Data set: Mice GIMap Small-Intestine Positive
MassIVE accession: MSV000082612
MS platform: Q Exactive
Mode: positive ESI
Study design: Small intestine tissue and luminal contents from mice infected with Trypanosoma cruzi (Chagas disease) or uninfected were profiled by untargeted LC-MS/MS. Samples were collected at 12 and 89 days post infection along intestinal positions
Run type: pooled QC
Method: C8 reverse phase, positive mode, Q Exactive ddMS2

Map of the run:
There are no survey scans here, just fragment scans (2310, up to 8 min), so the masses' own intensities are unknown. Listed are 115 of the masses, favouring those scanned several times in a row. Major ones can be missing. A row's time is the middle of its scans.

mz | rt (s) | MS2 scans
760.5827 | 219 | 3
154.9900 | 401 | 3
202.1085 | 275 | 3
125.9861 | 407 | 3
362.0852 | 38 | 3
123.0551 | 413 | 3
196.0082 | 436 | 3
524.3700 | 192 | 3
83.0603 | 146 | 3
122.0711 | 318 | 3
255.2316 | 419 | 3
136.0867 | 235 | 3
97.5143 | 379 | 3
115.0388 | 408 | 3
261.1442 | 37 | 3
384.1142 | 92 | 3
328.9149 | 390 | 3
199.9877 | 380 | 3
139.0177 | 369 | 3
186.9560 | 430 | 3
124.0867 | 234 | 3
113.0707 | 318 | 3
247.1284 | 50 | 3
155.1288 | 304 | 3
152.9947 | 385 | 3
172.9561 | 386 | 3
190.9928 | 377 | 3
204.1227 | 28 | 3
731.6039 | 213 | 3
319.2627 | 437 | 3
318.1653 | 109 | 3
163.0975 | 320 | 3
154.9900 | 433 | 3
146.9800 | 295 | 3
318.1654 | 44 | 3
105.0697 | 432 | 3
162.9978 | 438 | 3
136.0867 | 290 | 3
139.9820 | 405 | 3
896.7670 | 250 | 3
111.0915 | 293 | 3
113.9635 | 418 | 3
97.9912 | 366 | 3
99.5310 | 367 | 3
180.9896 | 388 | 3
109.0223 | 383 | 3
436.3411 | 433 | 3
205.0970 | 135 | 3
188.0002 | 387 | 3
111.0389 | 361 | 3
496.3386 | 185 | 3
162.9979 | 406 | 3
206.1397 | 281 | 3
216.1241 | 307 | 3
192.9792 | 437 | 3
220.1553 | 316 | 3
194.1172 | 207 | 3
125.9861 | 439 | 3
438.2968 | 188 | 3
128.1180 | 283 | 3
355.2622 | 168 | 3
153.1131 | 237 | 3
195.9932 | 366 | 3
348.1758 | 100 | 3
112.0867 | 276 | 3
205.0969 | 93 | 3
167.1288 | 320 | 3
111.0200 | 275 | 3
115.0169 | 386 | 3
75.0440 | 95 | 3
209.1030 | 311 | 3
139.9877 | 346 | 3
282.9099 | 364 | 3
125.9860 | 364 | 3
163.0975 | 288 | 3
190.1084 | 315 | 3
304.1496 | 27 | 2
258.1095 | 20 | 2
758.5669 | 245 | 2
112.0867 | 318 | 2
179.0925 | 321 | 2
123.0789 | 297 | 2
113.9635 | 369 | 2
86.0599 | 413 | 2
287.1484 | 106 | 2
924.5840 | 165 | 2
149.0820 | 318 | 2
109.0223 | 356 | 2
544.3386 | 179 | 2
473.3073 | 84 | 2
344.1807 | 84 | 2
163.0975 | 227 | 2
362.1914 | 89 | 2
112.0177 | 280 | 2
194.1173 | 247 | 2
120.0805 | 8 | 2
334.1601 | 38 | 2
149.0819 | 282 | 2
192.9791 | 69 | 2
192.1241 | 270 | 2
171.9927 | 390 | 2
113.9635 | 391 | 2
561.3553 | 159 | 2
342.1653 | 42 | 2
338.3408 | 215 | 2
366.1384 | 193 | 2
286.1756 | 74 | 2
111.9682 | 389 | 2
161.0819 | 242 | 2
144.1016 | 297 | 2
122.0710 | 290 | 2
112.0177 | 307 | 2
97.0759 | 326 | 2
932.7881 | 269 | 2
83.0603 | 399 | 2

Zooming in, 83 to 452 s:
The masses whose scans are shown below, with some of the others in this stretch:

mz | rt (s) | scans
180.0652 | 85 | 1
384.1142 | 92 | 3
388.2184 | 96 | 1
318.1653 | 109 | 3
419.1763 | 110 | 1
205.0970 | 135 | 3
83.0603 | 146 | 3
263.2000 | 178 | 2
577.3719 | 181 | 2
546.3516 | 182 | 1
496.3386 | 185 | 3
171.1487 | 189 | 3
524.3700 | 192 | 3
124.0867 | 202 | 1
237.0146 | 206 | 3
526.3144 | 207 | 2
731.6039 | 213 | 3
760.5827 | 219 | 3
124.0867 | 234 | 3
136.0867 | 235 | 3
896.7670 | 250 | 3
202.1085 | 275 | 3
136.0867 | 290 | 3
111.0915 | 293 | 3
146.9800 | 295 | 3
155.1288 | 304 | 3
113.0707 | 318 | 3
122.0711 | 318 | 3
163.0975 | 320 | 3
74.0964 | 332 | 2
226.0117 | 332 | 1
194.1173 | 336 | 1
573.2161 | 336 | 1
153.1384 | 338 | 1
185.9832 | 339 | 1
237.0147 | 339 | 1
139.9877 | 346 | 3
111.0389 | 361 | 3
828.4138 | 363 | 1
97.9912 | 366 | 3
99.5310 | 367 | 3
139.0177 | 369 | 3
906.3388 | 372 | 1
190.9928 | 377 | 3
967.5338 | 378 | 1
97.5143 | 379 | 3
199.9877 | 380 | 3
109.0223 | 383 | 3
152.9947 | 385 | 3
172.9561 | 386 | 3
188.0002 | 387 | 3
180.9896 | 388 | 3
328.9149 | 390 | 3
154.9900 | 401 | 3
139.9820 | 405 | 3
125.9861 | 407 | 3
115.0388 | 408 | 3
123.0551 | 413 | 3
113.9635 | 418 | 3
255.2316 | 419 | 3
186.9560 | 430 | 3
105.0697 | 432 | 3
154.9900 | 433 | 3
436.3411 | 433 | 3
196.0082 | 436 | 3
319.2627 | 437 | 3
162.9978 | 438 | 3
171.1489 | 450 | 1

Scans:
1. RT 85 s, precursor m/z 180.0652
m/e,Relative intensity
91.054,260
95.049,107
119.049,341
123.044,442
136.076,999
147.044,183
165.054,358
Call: The ion is C9H10NO3+.
Structure candidates for C9H11NO4 [M+H-H2O]+, most likely first: dopa, NC(Cc1ccc(O)c(O)c1)C(=O)O (0.06); N-Hydroxytyrosine, O=C(O)C(Cc1ccc(O)cc1)NO (0.04); other (0.90)
Peaks: 136.076 C8H10NO+; 123.044 C7H7O2+; 119.049 C8H7O+; 95.049 C6H7O+; 91.054 C7H7+

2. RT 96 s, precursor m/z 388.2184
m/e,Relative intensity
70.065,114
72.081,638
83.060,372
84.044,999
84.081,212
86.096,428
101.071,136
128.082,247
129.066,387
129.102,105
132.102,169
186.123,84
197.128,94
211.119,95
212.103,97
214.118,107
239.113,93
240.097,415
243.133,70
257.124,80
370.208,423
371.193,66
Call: Likely formula C16H29N5O6 ([M+H]+, ion C16H30N5O6+). Likely class: Polypeptides.
Structure candidates for C16H29N5O6 [M+H]+, most likely first: Gln-Gln-Leu, CC(C)CC(NC(=O)C(CCC(N)=O)NC(=O)C(N)CCC(N)=O)C(=O)O (0.43); Gln-Gln-Ile, CCC(C)C(NC(=O)C(CCC(N)=O)NC(=O)C(N)CCC(N)=O)C(=O)O (0.10); other (0.47)
Peaks: 371.193 C16H27N4O6+; 370.208 C16H28N5O5+; 257.124 C10H17N4O4+; 243.133 C11H19N2O4+; 240.097 C10H14N3O4+; 239.113 C10H15N4O3+; 214.118 C9H16N3O3+; 212.103 C9H14N3O3+; 211.119 C9H15N4O2+; 197.128 C10H17N2O2+; 186.123 C8H16N3O2+; 132.102 C6H14NO2+; 129.102 C6H13N2O+; 129.066 C5H9N2O2+; 128.082 C5H10N3O+; 101.071 C4H9N2O+; 86.096 C5H12N+; 84.081 C5H10N+; 84.044 C4H6NO+; 83.060 C4H7N2+; 72.081 C4H10N+; 70.065 C4H8N+

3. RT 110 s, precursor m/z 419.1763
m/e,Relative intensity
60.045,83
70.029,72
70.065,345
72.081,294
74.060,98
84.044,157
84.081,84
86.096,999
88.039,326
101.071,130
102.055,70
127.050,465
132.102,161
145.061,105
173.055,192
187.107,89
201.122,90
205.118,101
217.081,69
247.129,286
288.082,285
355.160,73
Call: Likely formula C16H26N4O9 ([M+H]+, ion C16H27N4O9+). Likely class: Polypeptides.
Structure candidates for C16H26N4O9 [M+H]+, most likely first: CCC(C)C(NC(=O)C(CC(=O)O)NC(=O)C(CC(=O)O)NC(=O)CN)C(=O)O (in silico) (0.08); CC(C)CC(NC(=O)C(CC(=O)O)NC(=O)C(CC(=O)O)NC(=O)CN)C(=O)O (in silico) (0.06); other (0.86)
Peaks: 355.160 C15H23N4O6+; 288.082 C10H14N3O7+; 247.129 C10H19N2O5+; 217.081 C8H13N2O5+; 205.118 C8H17N2O4+; 201.122 C9H17N2O3+; 187.107 C8H15N2O3+; 173.055 C6H9N2O4+; 145.061 C5H9N2O3+; 132.102 C6H14NO2+; 127.050 C5H7N2O2+; 102.055 C4H8NO2+; 101.071 C4H9N2O+; 88.039 C3H6NO2+; 86.096 C5H12N+; 84.081 C5H10N+; 84.044 C4H6NO+; 74.060 C3H8NO+; 72.081 C4H10N+; 70.065 C4H8N+; 70.029 C3H4NO+; 60.045 C2H6NO+

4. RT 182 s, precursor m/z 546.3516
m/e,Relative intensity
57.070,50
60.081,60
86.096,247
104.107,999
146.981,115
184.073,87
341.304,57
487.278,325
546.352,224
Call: Likely formula C26H54NO7P ([M+Na]+, ion C26H54NNaO7P+). Likely class: Glycerophospholipids.
Peaks: 546.352 C26H54NNaO7P+ (precursor); 487.278 C23H45NaO7P+; 341.304 C21H41O3+; 146.981 C2H5NaO4P+; 104.107 C5H14NO+; 86.096 C5H12N+; 60.081 C3H10N+; 57.070 C4H9+

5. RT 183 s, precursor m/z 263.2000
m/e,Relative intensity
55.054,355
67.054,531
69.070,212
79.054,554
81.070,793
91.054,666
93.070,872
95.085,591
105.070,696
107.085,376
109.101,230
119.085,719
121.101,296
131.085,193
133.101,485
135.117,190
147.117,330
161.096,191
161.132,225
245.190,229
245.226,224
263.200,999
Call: Tentatively the lipid FA 17:3;O (C17H28O3, [M+H-H2O]+).
Peaks: 263.200 C17H27O2+ (precursor); 245.190 C17H25O+; 161.132 C12H17+; 161.096 C11H13O+; 147.117 C11H15+; 135.117 C10H15+; 133.101 C10H13+; 131.085 C10H11+; 121.101 C9H13+; 119.085 C9H11+; 109.101 C8H13+; 107.085 C8H11+; 105.070 C8H9+; 95.085 C7H11+; 93.070 C7H9+; 91.054 C7H7+; 81.070 C6H9+; 79.054 C6H7+; 69.070 C5H9+; 67.054 C5H7+; 55.054 C4H7+

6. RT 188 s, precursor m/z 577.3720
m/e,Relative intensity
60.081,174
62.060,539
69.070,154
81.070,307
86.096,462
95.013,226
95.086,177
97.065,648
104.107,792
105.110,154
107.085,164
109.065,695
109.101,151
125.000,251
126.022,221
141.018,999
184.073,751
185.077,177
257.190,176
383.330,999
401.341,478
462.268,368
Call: Mass differences fit C6H8O6 to 401.341. Small ions: 141.018 C6H5O4+, 109.101 C8H13+, 109.065 C7H9O+, 107.085 C8H11+, 104.107 C5H14NO+, 97.065 C6H9O+, 95.086 C7H11+, 95.013 C5H3O2+, 86.096 C5H12N+, 81.070 C6H9+, 69.070 C5H9+, 62.060 C2H8NO+, 60.081 C3H10N+. Possible markers: 104.107 (choline). No formula scored well. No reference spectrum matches.

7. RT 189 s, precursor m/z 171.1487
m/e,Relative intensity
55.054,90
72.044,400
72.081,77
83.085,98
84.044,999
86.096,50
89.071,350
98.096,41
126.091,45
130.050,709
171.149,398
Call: Best ion formula, uncertain: C9H19N2O+.
Peaks: 171.149 C9H19N2O+ (precursor); 126.091 C7H12NO+; 98.096 C6H12N+; 89.071 C3H9N2O+; 86.096 C5H12N+; 84.044 C4H6NO+; 83.085 C6H11+; 72.081 C4H10N+; 72.044 C3H6NO+; 55.054 C4H7+

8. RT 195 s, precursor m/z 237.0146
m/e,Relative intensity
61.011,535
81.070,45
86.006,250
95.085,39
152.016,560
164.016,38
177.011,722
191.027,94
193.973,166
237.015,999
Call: Tentatively 2-(4,5-dihydro-1,3-thiazol-2-yl)-1,3-benzothiazol-6-ol, Oc1ccc2nc(C3=NCCS3)sc2c1 (C10H8N2OS2, [M+H]+). Likely class: Benzothiazoles.
Structure candidates for C10H8N2OS2 [M+H]+, most likely first: 2-(4,5-dihydro-1,3-thiazol-2-yl)-1,3-benzothiazol-6-ol, Oc1ccc2nc(C3=NCCS3)sc2c1 (0.52); 2-(4,5-dihydro-1,3-thiazol-2-yl)-1,2-benzothiazol-3-one, O=c1c2ccccc2sn1C1=NCCS1 (0.04); 2-(4,5-dihydro-1,3-thiazol-2-yl)-1,3-benzothiazol-4-ol, Oc1cccc2sc(C3=NCCS3)nc12 (0.04); other (0.40)
Peaks: 237.015 C10H9N2OS2+ (precursor); 191.027 C9H7N2OS+; 177.011 C8H5N2OS+; 164.016 C8H6NOS+; 152.016 C7H6NOS+; 86.006 C3H4NS+; 61.011 C2H5S+

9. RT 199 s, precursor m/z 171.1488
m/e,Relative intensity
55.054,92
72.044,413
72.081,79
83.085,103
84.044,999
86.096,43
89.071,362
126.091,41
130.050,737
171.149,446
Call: Best ion formula, uncertain: C9H19N2O+.
Peaks: 171.149 C9H19N2O+ (precursor); 126.091 C7H12NO+; 89.071 C3H9N2O+; 86.096 C5H12N+; 84.044 C4H6NO+; 83.085 C6H11+; 72.081 C4H10N+; 72.044 C3H6NO+; 55.054 C4H7+

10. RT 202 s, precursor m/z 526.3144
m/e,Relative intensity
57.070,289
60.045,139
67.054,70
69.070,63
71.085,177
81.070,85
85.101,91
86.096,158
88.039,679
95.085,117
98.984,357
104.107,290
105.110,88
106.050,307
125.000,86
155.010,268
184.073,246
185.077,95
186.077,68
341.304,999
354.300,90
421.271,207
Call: Tentatively the lipid LPS 18:0 (C24H48NO9P, [M+H]+).
Peaks: 421.271 C21H42O6P+; 354.300 C21H40NO3+; 341.304 C21H41O3+; 184.073 C5H15NO4P+; 155.010 C3H8O5P+; 125.000 C2H6O4P+; 106.050 C3H8NO3+; 104.107 C5H14NO+; 98.984 H4O4P+; 95.085 C7H11+; 88.039 C3H6NO2+; 86.096 C5H12N+; 85.101 C6H13+; 81.070 C6H9+; 71.085 C5H11+; 69.070 C5H9+; 67.054 C5H7+; 60.045 C2H6NO+; 57.070 C4H9+

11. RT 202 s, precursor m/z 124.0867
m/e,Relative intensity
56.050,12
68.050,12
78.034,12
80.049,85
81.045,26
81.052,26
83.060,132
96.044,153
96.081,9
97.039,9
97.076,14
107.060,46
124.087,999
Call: The ion is C6H10N3+.
Peaks: 124.087 C6H10N3+ (precursor); 107.060 C6H7N2+; 97.076 C5H9N2+; 83.060 C4H7N2+; 81.045 C4H5N2+; 80.049 C5H6N+; 78.034 C5H4N+; 68.050 C4H6N+; 56.050 C3H6N+

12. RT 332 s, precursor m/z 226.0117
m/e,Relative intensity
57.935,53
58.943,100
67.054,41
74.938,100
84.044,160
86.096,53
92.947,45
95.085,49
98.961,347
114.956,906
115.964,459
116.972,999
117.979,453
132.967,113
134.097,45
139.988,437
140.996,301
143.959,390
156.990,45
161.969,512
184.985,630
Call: Reads as inorganic or metal-containing ion.

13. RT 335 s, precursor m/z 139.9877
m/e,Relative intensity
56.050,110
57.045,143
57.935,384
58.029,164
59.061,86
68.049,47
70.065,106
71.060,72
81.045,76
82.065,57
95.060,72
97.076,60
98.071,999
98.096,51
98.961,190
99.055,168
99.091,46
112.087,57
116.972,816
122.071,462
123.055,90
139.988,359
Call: No formula scored well. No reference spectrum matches.

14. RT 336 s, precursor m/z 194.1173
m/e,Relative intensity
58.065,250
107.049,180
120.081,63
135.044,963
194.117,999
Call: [M]+ of C11H16NO2; a weak lead is (4-carboxyphenyl)methyl-trimethylazanium, C[N+](C)(C)Cc1ccc(C(=O)O)cc1 or something close to it.
Structure candidates for C11H16NO2 [M]+, most likely first: (4-carboxyphenyl)methyl-trimethylazanium, C[N+](C)(C)Cc1ccc(C(=O)O)cc1 (0.34); (3-carboxyphenyl)methyl-trimethylazanium, C[N+](C)(C)Cc1cccc(C(=O)O)c1 (0.06); other (0.60)
Peaks: 194.117 C11H16NO2+ (precursor); 135.044 C8H7O2+; 120.081 C8H10N+; 107.049 C7H7O+; 58.065 C3H8N+

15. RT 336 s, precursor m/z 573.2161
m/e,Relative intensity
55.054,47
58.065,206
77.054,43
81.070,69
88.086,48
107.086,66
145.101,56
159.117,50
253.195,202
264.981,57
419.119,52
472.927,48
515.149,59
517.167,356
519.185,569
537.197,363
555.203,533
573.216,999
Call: Mass differences fit 3 H2O to 519.185. Small ions: 145.101 C11H13+, 107.086 C8H11+, 81.070 C6H9+, 58.065 C3H8N+, 55.054 C4H7+. No formula scored well. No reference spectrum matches.

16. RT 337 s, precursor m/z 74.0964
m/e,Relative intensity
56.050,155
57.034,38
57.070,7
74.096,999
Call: Best ion formula, uncertain: C4H12N+.

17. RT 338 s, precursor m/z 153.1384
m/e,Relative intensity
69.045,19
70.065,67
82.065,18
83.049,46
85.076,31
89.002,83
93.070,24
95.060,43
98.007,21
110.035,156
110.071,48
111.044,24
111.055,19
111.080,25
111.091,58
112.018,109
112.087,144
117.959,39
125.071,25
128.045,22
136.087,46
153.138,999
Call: The ion is C9H17N2+. This scan alone may not settle the call.

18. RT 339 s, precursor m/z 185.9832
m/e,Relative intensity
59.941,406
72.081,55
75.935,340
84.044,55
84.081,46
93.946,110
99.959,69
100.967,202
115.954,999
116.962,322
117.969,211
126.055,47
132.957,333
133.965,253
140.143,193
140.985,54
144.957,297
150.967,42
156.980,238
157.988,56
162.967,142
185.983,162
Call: Reads as inorganic or metal-containing ion.

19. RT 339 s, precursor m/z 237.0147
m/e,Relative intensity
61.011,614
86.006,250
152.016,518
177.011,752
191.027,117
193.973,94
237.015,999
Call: Tentatively 2-(4,5-dihydro-1,3-thiazol-2-yl)-1,3-benzothiazol-6-ol, Oc1ccc2nc(C3=NCCS3)sc2c1 (C10H8N2OS2, [M+H]+). Likely class: Benzothiazoles.
Structure candidates for C10H8N2OS2 [M+H]+, most likely first: 2-(4,5-dihydro-1,3-thiazol-2-yl)-1,3-benzothiazol-6-ol, Oc1ccc2nc(C3=NCCS3)sc2c1 (0.54); other (0.46)
Peaks: 237.015 C10H9N2OS2+ (precursor); 191.027 C9H7N2OS+; 177.011 C8H5N2OS+; 152.016 C7H6NOS+; 86.006 C3H4NS+; 61.011 C2H5S+

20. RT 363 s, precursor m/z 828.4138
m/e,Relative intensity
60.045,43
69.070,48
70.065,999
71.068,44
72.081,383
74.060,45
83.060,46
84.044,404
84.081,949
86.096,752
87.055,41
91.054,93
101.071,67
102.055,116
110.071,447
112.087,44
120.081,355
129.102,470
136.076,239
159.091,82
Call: Small ions: 159.091 C10H11N2+, 136.076 C8H10NO+, 129.102 C6H13N2O+, 120.081 C8H10N+, 110.071 C5H8N3+, 102.055 C4H8NO2+, 101.071 C4H9N2O+, 91.054 C7H7+, 86.096 C5H12N+, 84.081 C5H10N+, 84.044 C4H6NO+, 72.081 C4H10N+, 70.065 C4H8N+. Possible markers: 136.076 (tyrosine immonium), 120.081 (phenylalanine immonium), 110.071 (histidine immonium). No formula scored well. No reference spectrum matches.

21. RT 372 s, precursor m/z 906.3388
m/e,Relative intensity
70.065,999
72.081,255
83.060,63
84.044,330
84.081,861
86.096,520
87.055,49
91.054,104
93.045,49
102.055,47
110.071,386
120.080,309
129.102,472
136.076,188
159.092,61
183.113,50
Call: Small ions: 159.092 C10H11N2+, 136.076 C8H10NO+, 129.102 C6H13N2O+, 120.080 C8H10N+, 110.071 C5H8N3+, 91.054 C7H7+, 86.096 C5H12N+, 84.081 C5H10N+, 84.044 C4H6NO+, 83.060 C4H7N2+, 72.081 C4H10N+, 70.065 C4H8N+. Possible markers: 136.076 (tyrosine immonium), 120.080 (phenylalanine immonium), 110.071 (histidine immonium). No formula scored well. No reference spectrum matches.

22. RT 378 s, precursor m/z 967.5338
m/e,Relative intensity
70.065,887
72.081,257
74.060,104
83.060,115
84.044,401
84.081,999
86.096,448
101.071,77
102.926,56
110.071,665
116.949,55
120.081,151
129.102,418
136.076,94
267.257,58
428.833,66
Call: Small ions: 136.076 C8H10NO+, 129.102 C6H13N2O+, 120.081 C8H10N+, 110.071 C5H8N3+, 101.071 C4H9N2O+, 86.096 C5H12N+, 84.081 C5H10N+, 84.044 C4H6NO+, 83.060 C4H7N2+, 74.060 C3H8NO+, 72.081 C4H10N+, 70.065 C4H8N+. Possible markers: 120.081 (phenylalanine immonium), 110.071 (histidine immonium), 86.096 (leucine or isoleucine immonium). No formula scored well. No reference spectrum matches.

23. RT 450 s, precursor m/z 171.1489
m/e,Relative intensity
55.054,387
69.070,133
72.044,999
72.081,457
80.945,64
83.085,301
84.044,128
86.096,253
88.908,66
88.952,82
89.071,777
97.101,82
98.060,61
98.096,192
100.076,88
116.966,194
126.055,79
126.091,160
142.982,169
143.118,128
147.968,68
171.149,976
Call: Likely formula C9H18N2O ([M+H]+, ion C9H19N2O+).
Structure candidates for C9H18N2O [M+H]+, most likely first: 3-Cyclohexyl-1,1-dimethylurea, CN(C)C(=O)NC1CCCCC1 (0.18); other (0.82)
Peaks: 171.149 C9H19N2O+ (precursor); 143.118 C7H15N2O+; 126.091 C7H12NO+; 100.076 C5H10NO+; 98.096 C6H12N+; 98.060 C5H8NO+; 97.101 C7H13+; 89.071 C3H9N2O+; 86.096 C5H12N+; 84.044 C4H6NO+; 83.085 C6H11+; 72.081 C4H10N+; 72.044 C3H6NO+; 69.070 C5H9+; 55.054 C4H7+

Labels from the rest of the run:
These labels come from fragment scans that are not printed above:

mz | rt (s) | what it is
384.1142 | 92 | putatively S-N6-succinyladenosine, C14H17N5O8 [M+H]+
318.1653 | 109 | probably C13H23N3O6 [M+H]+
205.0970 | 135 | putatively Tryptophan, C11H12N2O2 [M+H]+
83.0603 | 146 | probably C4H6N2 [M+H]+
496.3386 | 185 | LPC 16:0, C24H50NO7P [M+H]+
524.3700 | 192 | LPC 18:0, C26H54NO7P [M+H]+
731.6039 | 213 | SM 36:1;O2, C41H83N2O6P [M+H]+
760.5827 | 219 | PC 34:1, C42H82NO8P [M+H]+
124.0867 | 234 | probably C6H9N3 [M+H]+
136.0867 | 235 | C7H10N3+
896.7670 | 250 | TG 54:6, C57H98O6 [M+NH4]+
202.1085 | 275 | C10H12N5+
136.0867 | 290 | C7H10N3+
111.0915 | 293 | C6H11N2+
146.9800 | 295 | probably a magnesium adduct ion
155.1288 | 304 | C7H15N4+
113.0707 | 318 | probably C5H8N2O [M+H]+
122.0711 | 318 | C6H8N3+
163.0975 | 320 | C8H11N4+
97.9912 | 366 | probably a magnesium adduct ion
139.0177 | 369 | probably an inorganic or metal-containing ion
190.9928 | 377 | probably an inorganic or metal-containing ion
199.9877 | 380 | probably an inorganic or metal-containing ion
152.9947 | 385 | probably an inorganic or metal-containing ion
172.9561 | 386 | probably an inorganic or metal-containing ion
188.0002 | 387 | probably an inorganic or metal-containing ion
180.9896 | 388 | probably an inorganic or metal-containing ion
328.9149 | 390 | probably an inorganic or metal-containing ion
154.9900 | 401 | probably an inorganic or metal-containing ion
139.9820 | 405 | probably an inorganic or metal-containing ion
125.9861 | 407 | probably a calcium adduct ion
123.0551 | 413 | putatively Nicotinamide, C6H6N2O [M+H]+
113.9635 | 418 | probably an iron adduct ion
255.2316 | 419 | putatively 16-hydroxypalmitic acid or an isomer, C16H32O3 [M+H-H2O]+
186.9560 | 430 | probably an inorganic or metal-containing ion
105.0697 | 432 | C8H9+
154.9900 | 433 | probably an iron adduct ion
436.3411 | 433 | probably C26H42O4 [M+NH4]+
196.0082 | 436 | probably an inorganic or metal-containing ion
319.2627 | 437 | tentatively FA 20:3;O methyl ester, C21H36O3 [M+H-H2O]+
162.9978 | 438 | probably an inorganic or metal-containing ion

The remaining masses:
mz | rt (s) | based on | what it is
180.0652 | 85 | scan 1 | C9H10NO3+
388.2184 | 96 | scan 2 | probably C16H29N5O6 [M+H]+
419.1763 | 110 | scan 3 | probably C16H26N4O9 [M+H]+
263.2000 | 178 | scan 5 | tentatively FA 17:3;O, C17H28O3 [M+H-H2O]+
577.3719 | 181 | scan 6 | unknown
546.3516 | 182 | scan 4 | probably C26H54NO7P [M+Na]+
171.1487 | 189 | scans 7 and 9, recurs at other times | tentatively C9H19N2O+ (perhaps background, or a peak's tail)
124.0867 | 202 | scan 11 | C6H10N3+
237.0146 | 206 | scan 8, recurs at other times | tentatively 2-(4,5-dihydro-1,3-thiazol-2-yl)-1,3-benzothiazol-6-ol, C10H8N2OS2 [M+H]+ (perhaps background, or a peak's tail)
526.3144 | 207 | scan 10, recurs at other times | tentatively LPS 18:0, C24H48NO9P [M+H]+ (perhaps background, or a peak's tail)
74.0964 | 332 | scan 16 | tentatively C4H12N+
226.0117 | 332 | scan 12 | probably an inorganic or metal-containing ion
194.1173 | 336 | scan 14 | tentatively (4-carboxyphenyl)methyl-trimethylazanium or an isomer, C11H16NO2 [M]+, usually a lab contaminant
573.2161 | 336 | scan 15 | unknown
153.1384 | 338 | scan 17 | probably C9H17N2+
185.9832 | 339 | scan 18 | probably an inorganic or metal-containing ion
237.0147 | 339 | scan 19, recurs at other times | tentatively 2-(4,5-dihydro-1,3-thiazol-2-yl)-1,3-benzothiazol-6-ol, C10H8N2OS2 [M+H]+ (perhaps background, or a peak's tail)
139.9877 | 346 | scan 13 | unknown
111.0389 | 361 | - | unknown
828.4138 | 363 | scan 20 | unknown
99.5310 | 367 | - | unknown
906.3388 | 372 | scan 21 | unknown
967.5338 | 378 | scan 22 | unknown
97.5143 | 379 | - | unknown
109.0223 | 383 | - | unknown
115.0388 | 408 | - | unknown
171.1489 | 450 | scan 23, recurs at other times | probably C9H18N2O [M+H]+ (perhaps background, or a peak's tail)